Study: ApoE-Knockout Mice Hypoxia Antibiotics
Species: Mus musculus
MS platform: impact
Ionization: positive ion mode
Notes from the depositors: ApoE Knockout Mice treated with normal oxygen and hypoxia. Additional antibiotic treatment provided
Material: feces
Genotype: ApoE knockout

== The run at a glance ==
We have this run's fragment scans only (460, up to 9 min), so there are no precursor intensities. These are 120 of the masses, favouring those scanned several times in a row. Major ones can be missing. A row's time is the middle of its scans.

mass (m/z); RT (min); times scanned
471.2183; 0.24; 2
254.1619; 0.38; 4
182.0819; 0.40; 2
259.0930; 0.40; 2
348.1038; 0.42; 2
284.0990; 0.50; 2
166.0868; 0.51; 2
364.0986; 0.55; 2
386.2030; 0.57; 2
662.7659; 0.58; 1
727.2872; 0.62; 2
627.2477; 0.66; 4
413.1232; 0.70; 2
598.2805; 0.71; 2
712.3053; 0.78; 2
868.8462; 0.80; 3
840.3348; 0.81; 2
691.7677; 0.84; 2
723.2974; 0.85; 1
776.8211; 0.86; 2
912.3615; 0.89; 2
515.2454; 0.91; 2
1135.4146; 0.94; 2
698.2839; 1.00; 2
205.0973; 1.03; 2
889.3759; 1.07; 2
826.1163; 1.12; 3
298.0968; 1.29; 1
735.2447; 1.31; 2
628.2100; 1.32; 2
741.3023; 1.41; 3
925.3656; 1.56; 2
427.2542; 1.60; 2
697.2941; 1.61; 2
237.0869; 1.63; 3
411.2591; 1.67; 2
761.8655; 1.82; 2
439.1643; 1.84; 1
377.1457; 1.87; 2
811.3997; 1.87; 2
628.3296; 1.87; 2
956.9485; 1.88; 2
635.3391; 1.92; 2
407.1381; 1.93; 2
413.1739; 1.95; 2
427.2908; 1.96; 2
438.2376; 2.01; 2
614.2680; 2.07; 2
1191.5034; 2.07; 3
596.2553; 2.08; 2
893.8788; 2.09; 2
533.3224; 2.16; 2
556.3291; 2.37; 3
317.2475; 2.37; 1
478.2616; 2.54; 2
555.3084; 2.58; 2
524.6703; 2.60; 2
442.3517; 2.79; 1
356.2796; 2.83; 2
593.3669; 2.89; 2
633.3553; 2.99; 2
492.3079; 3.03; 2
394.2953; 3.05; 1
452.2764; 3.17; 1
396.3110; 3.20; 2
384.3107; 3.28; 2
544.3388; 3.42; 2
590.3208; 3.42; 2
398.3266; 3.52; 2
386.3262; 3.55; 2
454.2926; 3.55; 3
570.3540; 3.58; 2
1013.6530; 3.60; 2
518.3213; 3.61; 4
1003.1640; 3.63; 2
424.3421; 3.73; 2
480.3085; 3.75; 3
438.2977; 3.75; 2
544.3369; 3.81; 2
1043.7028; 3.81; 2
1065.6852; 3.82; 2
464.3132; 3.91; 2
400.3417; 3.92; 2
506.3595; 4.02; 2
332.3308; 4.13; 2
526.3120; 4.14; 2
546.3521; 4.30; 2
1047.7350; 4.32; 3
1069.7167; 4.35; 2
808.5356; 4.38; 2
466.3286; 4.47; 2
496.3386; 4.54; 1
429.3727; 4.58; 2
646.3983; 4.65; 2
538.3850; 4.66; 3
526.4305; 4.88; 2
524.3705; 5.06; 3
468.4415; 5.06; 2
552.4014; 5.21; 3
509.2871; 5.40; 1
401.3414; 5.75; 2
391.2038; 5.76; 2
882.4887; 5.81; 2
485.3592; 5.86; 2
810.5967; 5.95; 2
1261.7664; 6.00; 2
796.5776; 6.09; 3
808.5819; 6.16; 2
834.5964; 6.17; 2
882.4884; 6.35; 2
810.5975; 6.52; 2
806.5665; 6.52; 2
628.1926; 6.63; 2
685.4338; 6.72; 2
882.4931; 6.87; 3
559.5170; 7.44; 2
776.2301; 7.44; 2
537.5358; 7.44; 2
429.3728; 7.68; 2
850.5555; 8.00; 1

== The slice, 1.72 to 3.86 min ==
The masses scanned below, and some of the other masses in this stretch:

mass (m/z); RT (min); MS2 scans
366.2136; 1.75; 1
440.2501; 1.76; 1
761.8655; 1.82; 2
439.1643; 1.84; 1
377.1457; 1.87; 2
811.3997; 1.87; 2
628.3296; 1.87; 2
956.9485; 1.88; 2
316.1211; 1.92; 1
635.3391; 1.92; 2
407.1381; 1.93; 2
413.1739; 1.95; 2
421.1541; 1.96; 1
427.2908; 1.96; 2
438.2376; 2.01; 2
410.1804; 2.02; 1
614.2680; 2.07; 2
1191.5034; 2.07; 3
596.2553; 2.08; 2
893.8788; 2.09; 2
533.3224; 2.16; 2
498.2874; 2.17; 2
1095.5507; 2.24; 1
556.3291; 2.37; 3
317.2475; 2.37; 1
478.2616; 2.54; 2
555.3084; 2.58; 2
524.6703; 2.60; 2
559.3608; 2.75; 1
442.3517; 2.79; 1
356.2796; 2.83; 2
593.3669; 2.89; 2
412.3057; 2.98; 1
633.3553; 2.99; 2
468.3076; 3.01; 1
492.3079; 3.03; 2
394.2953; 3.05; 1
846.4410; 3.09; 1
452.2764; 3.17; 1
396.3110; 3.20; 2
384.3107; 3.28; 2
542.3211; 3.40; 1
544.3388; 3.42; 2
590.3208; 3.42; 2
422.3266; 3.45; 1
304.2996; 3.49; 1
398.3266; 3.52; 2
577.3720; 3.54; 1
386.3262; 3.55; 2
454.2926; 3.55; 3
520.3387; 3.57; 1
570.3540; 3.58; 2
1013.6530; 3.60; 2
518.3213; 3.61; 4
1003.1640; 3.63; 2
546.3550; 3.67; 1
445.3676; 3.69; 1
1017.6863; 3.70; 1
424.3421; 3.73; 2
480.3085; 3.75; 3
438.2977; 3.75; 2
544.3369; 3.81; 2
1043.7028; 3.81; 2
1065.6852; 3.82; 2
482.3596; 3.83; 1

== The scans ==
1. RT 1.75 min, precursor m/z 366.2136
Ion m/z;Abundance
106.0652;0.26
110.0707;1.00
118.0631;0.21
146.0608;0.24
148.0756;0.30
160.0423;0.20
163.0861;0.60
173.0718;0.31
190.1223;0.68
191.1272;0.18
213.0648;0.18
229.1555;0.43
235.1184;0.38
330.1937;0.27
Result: Likely formula C17H27N5O4 ([M+H]+, ion C17H28N5O4+).
Peak assignments: 330.1937 C17H24N5O2+ (2 H2O lost) | 235.1184 C11H15N4O2+ | 229.1555 C11H21N2O3+ | 190.1223 C12H16NO+ | 173.0718 C10H9N2O+ | 163.0861 C9H11N2O+ | 148.0756 C9H10NO+ | 146.0608 C9H8NO+ | 110.0707 C5H8N3+ | 106.0652 C7H8N+
Possible structures for C17H27N5O4 [M+H]+ (probability): CC(C)CC(NC(=O)C1CCCN1C(=O)C(N)Cc1cnc[nH]1)C(=O)O 10% | CCC(C)C(NC(=O)C1CCCN1C(=O)C(N)Cc1cnc[nH]1)C(=O)O 4% | something else 86%

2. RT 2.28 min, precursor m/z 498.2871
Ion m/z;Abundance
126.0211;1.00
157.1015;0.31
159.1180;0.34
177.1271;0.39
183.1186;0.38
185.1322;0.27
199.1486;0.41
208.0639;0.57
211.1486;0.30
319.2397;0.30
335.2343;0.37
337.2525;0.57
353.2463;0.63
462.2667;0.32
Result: Ion formula C26H44NO6S+; adduct and structure open. Likely class: Steroids and steroid derivatives.
Peak assignments: 462.2667 C26H40NO4S+ (2 H2O lost) | 353.2463 C24H33O2+ | 337.2525 C24H33O+ | 211.1486 C16H19+ | 208.0639 C7H14NO4S+ | 199.1486 C15H19+ | 185.1322 C14H17+ | 177.1271 C12H17O+ | 157.1015 C12H13+ | 126.0211 C2H8NO3S+

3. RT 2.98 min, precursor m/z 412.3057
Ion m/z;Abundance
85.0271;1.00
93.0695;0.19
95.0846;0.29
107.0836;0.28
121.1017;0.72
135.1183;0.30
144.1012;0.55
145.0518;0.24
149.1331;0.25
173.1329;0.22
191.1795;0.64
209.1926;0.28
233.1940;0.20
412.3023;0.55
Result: Level 3: CAR 16:2;O | C23H41NO5 | [M+H]+. Only the carbons, unsaturation and extra oxygens of the chain are known.
Peak assignments: 412.3023 C23H42NO5+ precursor | 191.1795 C14H23+ | 173.1329 C13H17+ | 149.1331 C11H17+ | 145.0518 C9H7NO+• | 144.1012 C7H14NO2+ | 121.1017 C9H13+ | 95.0846 C7H11+ | 93.0695 C7H9+

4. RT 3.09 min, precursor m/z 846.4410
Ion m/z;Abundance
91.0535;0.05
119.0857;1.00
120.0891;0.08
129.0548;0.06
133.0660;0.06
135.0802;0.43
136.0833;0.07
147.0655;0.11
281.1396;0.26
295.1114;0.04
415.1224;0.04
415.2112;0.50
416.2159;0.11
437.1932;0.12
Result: Tentative composition C48H64NO12+. Another ion of the same compound would help confirm this.
Peak assignments: 415.2112 C24H31O6+ | 281.1396 C15H21O5+ | 147.0655 C6H11O4+ | 135.0802 C9H11O+ | 129.0548 C6H9O3+ | 119.0857 C9H11+ | 91.0535 C7H7+

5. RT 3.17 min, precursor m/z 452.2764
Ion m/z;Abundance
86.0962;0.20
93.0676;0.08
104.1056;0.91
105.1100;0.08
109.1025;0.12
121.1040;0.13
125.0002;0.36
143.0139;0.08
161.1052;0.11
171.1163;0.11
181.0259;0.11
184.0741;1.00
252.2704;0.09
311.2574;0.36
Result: Tentative composition C21H43NO7P+.
Peak assignments: 311.2574 C19H35O3+ | 184.0741 C5H15NO4P+ | 181.0259 C5H10O5P+ | 171.1163 C13H15+ | 125.0002 C2H6O4P+ | 86.0962 C5H12N+

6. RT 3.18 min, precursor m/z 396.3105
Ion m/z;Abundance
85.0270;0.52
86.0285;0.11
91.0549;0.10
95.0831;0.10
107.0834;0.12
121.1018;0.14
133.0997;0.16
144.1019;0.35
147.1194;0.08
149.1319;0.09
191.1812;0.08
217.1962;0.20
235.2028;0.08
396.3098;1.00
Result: Ion formula C23H42NO4+; adduct and structure open. This scan alone may not settle the call.

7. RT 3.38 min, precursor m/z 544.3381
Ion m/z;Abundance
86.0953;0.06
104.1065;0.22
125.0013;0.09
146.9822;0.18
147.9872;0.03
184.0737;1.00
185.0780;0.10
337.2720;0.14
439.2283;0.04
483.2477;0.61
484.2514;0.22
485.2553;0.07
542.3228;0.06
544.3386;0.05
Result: Likely the lipid LPC 20:4 (C28H50NO7P, [M+H]+).
Peak assignments: 544.3386 C28H51NO7P+ precursor | 337.2720 C21H37O3+ | 184.0737 C5H15NO4P+ | 104.1065 C5H14NO+

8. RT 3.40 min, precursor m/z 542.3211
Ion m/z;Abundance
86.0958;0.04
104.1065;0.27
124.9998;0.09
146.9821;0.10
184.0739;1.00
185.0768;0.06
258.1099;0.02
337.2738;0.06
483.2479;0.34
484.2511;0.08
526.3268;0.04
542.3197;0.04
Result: Tentative composition C26H50NNaO7P+.
Peak assignments: 542.3197 C26H50NNaO7P+ precursor | 483.2479 C23H41NaO7P+ (C3H9N lost) | 337.2738 C21H37O3+ | 146.9821 C2H5NaO4P+ | 104.1065 C5H14NO+ | 86.0958 C5H12N+

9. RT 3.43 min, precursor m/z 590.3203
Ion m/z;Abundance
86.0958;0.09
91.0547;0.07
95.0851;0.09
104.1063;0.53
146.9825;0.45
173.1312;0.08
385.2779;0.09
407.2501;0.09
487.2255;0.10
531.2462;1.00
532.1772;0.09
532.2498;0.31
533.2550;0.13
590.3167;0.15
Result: A weak lead: LPC 22:6, C30H50NO7P, [M+Na]+.
Peak assignments: 590.3167 C30H50NNaO7P+ precursor | 531.2462 C27H41NaO7P+ (C3H9N lost) | 146.9825 C2H5NaO4P+ | 104.1063 C5H14NO+ | 95.0851 C7H11+ | 91.0547 C7H7+ | 86.0958 C5H12N+

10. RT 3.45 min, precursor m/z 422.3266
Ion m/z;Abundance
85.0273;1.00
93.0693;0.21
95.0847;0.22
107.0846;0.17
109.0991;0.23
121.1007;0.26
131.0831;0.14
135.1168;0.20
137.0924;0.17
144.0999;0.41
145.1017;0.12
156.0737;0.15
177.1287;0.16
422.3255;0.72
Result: Ion formula C25H44NO4+; adduct and structure open. This scan alone may not settle the call.

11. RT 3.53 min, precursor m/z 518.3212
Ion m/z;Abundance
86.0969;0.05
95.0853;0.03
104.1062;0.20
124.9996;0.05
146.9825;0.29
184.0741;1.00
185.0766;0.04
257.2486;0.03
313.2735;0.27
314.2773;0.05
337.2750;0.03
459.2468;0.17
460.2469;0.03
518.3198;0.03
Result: Ion formula C24H50NNaO7P+; adduct and structure open. Likely class: Glycerophospholipids.
Peak assignments: 518.3198 C24H50NNaO7P+ precursor | 459.2468 C21H41NaO7P+ (C3H9N lost) | 313.2735 C19H37O3+ | 146.9825 C2H5NaO4P+ | 104.1062 C5H14NO+ | 86.0969 C5H12N+

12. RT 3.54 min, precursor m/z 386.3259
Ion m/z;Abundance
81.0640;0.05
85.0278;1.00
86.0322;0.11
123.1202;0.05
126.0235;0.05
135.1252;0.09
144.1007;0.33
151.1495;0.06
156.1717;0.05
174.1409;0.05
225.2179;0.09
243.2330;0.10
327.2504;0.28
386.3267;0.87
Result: CAR 15:0, C22H43NO4, [M+H]+; acylcarnitine by its class-specific fragments.
Peak assignments: 386.3267 C22H44NO4+ precursor | 243.2330 C15H31O2+ | 85.0278 C4H5O2+

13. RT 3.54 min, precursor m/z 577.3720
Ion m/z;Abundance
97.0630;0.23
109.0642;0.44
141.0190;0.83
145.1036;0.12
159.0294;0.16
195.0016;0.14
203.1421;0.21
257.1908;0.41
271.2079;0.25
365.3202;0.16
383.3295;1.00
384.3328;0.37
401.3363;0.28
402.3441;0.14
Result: Ion formula C33H53O8+; adduct and structure open. This scan alone may not settle the call.
Peak assignments: 383.3295 C27H43O+ | 365.3202 C27H41+ | 257.1908 C18H25O+ | 203.1421 C14H19O+ | 159.0294 C6H7O5+ | 141.0190 C6H5O4+ | 109.0642 C7H9O+
Possible structures for C33H52O8 [M+H]+ (probability): 1-Hydroxyvitamin D3 3-glucopyranoside, C=C1C(=CC=C2CCCC3(C)C2CCC3C(C)CCCC(C)C)CC(OC2OC(C(=O)O)C(O)C(O)C2O)CC1O 12% | something else 88%

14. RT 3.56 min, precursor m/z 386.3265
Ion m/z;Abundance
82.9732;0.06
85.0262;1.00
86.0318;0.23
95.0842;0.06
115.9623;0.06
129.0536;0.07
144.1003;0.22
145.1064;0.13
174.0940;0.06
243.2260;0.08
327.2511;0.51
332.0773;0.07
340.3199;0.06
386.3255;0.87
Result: Tentative composition C22H44NO4+. Some main peaks are unassigned, so the spectrum may be mixed.

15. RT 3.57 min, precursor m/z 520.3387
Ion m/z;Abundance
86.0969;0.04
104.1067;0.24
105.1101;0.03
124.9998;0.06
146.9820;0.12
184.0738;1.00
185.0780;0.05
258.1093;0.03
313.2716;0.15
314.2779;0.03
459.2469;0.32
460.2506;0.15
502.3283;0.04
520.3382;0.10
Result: A weak lead: LPC 18:2, C26H50NO7P, [M+H]+.
Peak assignments: 520.3382 C26H51NO7P+ precursor | 502.3283 C26H49NO6P+ (H2O lost) | 184.0738 C5H15NO4P+ | 124.9998 C2H6O4P+ | 104.1067 C5H14NO+ | 86.0969 C5H12N+

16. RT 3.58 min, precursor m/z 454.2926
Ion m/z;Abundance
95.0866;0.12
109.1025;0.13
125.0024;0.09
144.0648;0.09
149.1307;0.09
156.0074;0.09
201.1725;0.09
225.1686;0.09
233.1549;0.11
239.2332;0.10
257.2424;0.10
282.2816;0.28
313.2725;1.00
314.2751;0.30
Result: Fragments are those of a lysophosphatidylethanolamine. Mass fits LPE 16:0, C21H44NO7P, as [M+H]+.
Peak assignments: 313.2725 C19H37O3+ | 144.0648 C6H10NO3+

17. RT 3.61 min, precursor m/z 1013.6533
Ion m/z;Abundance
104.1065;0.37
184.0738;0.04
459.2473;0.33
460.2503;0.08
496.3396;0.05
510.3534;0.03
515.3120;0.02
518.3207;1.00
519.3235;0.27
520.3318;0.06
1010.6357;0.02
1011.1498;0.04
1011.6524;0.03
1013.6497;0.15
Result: Ion formula C48H100N2NaO14P2+; adduct and structure open.
Peak assignments: 1013.6497 C48H100N2NaO14P2+ precursor | 104.1065 C5H14NO+

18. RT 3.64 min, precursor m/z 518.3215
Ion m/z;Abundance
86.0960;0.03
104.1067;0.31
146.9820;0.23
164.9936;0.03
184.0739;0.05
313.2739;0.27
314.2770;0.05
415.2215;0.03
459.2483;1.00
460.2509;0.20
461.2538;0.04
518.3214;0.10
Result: [M+Na]+ of C24H50NO7P. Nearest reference: LPC 16:0; the fit is partial.
Peak assignments: 518.3214 C24H50NNaO7P+ precursor | 459.2483 C21H41NaO7P+ (C3H9N lost) | 415.2215 C19H37NaO6P+ | 313.2739 C19H37O3+ | 146.9820 C2H5NaO4P+ | 104.1067 C5H14NO+ | 86.0960 C5H12N+

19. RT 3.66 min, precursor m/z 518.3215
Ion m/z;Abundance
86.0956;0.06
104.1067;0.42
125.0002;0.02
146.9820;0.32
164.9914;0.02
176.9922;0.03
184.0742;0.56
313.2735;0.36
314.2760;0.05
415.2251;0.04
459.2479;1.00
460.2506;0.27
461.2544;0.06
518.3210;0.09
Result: C24H50NO7P, [M+Na]+: LPC 16:0 or an isomer (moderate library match).
Peak assignments: 518.3210 C24H50NNaO7P+ precursor | 459.2479 C21H41NaO7P+ (C3H9N lost) | 313.2735 C19H37O3+ | 176.9922 C3H7NaO5P+ | 146.9820 C2H5NaO4P+ | 104.1067 C5H14NO+ | 86.0956 C5H12N+

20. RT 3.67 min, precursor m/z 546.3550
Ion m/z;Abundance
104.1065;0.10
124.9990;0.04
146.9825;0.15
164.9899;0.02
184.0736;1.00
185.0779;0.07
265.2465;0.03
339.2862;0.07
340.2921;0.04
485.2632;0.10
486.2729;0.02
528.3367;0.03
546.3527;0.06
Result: Likely the lipid LPC 20:3 (C28H52NO7P, [M+H]+). This scan alone may not settle the call.
Peak assignments: 546.3527 C28H53NO7P+ precursor | 184.0736 C5H15NO4P+ | 124.9990 C2H6O4P+ | 104.1065 C5H14NO+

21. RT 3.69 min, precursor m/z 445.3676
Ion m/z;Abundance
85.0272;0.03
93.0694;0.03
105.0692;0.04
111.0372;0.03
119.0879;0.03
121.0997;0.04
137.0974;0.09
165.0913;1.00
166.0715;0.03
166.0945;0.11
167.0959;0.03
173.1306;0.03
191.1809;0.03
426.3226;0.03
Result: Likely formula C29H48O3 ([M+H]+, ion C29H49O3+). This scan alone may not settle the call.
Peak assignments: 165.0913 C10H13O2+

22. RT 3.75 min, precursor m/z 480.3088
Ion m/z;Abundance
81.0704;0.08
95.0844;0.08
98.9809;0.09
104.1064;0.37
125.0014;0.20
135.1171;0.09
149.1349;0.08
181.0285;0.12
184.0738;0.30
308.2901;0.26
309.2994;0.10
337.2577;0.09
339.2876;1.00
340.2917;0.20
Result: Ion formula C23H47NO7P+; adduct and structure open.
Peak assignments: 339.2876 C21H39O3+ | 184.0738 C5H15NO4P+ | 135.1171 C10H15+ | 104.1064 C5H14NO+ | 81.0704 C6H9+

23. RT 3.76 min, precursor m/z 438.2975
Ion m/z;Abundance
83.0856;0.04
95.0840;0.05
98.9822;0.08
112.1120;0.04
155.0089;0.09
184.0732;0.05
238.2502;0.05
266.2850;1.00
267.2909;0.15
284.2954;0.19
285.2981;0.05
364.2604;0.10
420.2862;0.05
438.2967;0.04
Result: Likely formula C21H44NO6P ([M+H]+, ion C21H45NO6P+).
Peak assignments: 438.2967 C21H45NO6P+ precursor | 420.2862 C21H43NO5P+ (H2O lost) | 364.2604 C18H39NO4P+ (C3H6O2 lost) | 284.2954 C18H38NO+ | 266.2850 C18H36N+ | 184.0732 C5H15NO4P+

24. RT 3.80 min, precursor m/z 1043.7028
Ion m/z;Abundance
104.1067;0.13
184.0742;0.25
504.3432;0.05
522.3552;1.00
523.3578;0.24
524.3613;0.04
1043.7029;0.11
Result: Ion formula C52H105N2O14P2+; adduct and structure open. Some main peaks are unassigned, so the spectrum may be mixed.

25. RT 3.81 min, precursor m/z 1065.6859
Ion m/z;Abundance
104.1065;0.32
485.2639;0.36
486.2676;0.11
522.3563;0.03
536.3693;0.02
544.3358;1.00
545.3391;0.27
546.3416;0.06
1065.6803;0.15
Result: Ion formula C52H104N2NaO14P2+; adduct and structure open. Some main peaks are unassigned, so the spectrum may be mixed.

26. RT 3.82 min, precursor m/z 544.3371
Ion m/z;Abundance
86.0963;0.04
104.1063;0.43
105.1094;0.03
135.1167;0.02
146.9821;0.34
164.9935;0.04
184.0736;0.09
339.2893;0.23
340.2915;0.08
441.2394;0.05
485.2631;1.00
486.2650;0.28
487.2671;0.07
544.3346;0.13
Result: Ion formula C26H52NNaO7P+; adduct and structure open.
Peak assignments: 544.3346 C26H52NNaO7P+ precursor | 485.2631 C23H43NaO7P+ (C3H9N lost) | 339.2893 C21H39O3+ | 146.9821 C2H5NaO4P+ | 104.1063 C5H14NO+

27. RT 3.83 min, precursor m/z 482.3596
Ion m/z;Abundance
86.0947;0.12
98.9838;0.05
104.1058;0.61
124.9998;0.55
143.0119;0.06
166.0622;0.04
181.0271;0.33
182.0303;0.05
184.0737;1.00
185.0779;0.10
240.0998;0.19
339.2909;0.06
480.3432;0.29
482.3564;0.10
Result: Likely the lipid LPC O-16:0 (C24H52NO6P, [M+H]+).
Peak assignments: 482.3564 C24H53NO6P+ precursor | 339.2909 C21H39O3+ | 240.0998 C8H19NO5P+ | 184.0737 C5H15NO4P+ | 166.0622 C5H13NO3P+ | 124.9998 C2H6O4P+ | 98.9838 H4O4P+

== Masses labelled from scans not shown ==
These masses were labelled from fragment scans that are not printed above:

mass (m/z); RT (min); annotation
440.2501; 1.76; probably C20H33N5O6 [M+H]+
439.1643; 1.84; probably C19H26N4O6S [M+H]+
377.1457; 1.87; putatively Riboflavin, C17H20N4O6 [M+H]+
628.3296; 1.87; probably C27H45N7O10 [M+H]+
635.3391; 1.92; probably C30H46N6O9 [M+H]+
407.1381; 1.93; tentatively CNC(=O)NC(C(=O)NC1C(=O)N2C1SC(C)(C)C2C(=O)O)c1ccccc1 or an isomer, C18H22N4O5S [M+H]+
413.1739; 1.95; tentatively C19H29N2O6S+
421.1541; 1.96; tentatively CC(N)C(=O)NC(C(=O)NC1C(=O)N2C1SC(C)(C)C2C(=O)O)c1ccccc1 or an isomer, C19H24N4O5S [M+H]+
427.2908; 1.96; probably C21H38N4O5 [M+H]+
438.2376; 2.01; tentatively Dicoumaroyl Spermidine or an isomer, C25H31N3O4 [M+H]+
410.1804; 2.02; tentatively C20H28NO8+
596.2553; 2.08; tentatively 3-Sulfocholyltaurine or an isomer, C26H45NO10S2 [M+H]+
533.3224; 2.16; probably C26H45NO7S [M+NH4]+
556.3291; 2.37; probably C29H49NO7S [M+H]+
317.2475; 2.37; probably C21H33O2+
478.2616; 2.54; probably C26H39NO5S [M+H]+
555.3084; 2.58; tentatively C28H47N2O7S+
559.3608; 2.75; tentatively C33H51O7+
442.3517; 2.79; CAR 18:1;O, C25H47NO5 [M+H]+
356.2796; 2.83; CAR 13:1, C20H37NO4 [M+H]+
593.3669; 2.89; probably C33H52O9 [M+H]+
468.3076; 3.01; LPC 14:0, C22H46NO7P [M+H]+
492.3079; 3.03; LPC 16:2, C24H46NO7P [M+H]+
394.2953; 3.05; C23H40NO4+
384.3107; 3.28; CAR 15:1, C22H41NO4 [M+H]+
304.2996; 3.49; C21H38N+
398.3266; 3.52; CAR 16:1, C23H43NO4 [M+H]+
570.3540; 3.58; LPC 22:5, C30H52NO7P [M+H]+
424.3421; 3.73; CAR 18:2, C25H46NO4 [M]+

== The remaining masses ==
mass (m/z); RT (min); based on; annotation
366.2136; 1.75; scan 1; probably C17H27N5O4 [M+H]+
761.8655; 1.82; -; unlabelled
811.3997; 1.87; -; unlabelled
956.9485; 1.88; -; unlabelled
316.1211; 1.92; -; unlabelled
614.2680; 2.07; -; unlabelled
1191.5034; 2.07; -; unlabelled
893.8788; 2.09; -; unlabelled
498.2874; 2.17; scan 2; C26H44NO6S+
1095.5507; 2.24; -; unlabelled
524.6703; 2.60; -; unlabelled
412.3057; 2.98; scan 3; CAR 16:2;O, C23H41NO5 [M+H]+
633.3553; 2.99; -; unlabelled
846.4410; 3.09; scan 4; tentatively C48H64NO12+
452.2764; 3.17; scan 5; tentatively C21H43NO7P+
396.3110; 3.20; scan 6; probably C23H42NO4+
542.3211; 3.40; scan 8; tentatively C26H50NNaO7P+
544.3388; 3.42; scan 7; likely LPC 20:4, C28H50NO7P [M+H]+
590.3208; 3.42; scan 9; tentatively LPC 22:6, C30H50NO7P [M+Na]+
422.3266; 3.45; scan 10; probably C25H44NO4+
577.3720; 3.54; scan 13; probably C33H53O8+
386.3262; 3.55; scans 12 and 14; CAR 15:0, C22H43NO4 [M+H]+
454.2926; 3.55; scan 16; LPE 16:0, C21H44NO7P [M+H]+
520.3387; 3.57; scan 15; tentatively LPC 18:2, C26H50NO7P [M+H]+
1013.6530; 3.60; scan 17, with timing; probably [2M+Na]+ of the molecule that gives 518.3213 (tentatively LPC 16:0 or an isomer)
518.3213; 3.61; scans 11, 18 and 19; tentatively LPC 16:0 or an isomer, C24H50NO7P [M+Na]+
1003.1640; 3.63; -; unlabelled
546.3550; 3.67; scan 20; likely LPC 20:3, C28H52NO7P [M+H]+
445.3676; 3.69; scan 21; probably C29H48O3 [M+H]+
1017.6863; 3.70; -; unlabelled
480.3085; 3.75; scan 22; C23H47NO7P+
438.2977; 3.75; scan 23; probably C21H44NO6P [M+H]+
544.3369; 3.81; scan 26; C26H52NNaO7P+
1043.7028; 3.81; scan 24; probably C52H105N2O14P2+ (the spectrum may be mixed)
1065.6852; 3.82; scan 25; probably C52H104N2NaO14P2+ (the spectrum may be mixed)
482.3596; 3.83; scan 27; likely LPC O-16:0, C24H52NO6P [M+H]+

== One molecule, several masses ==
- At 3.61 min, 2 masses probably come from one molecule, tentatively LPC 16:0 or an isomer (C24H50NO7P): 518.3213 [M+Na]+ and 1013.6530 [2M+Na]+.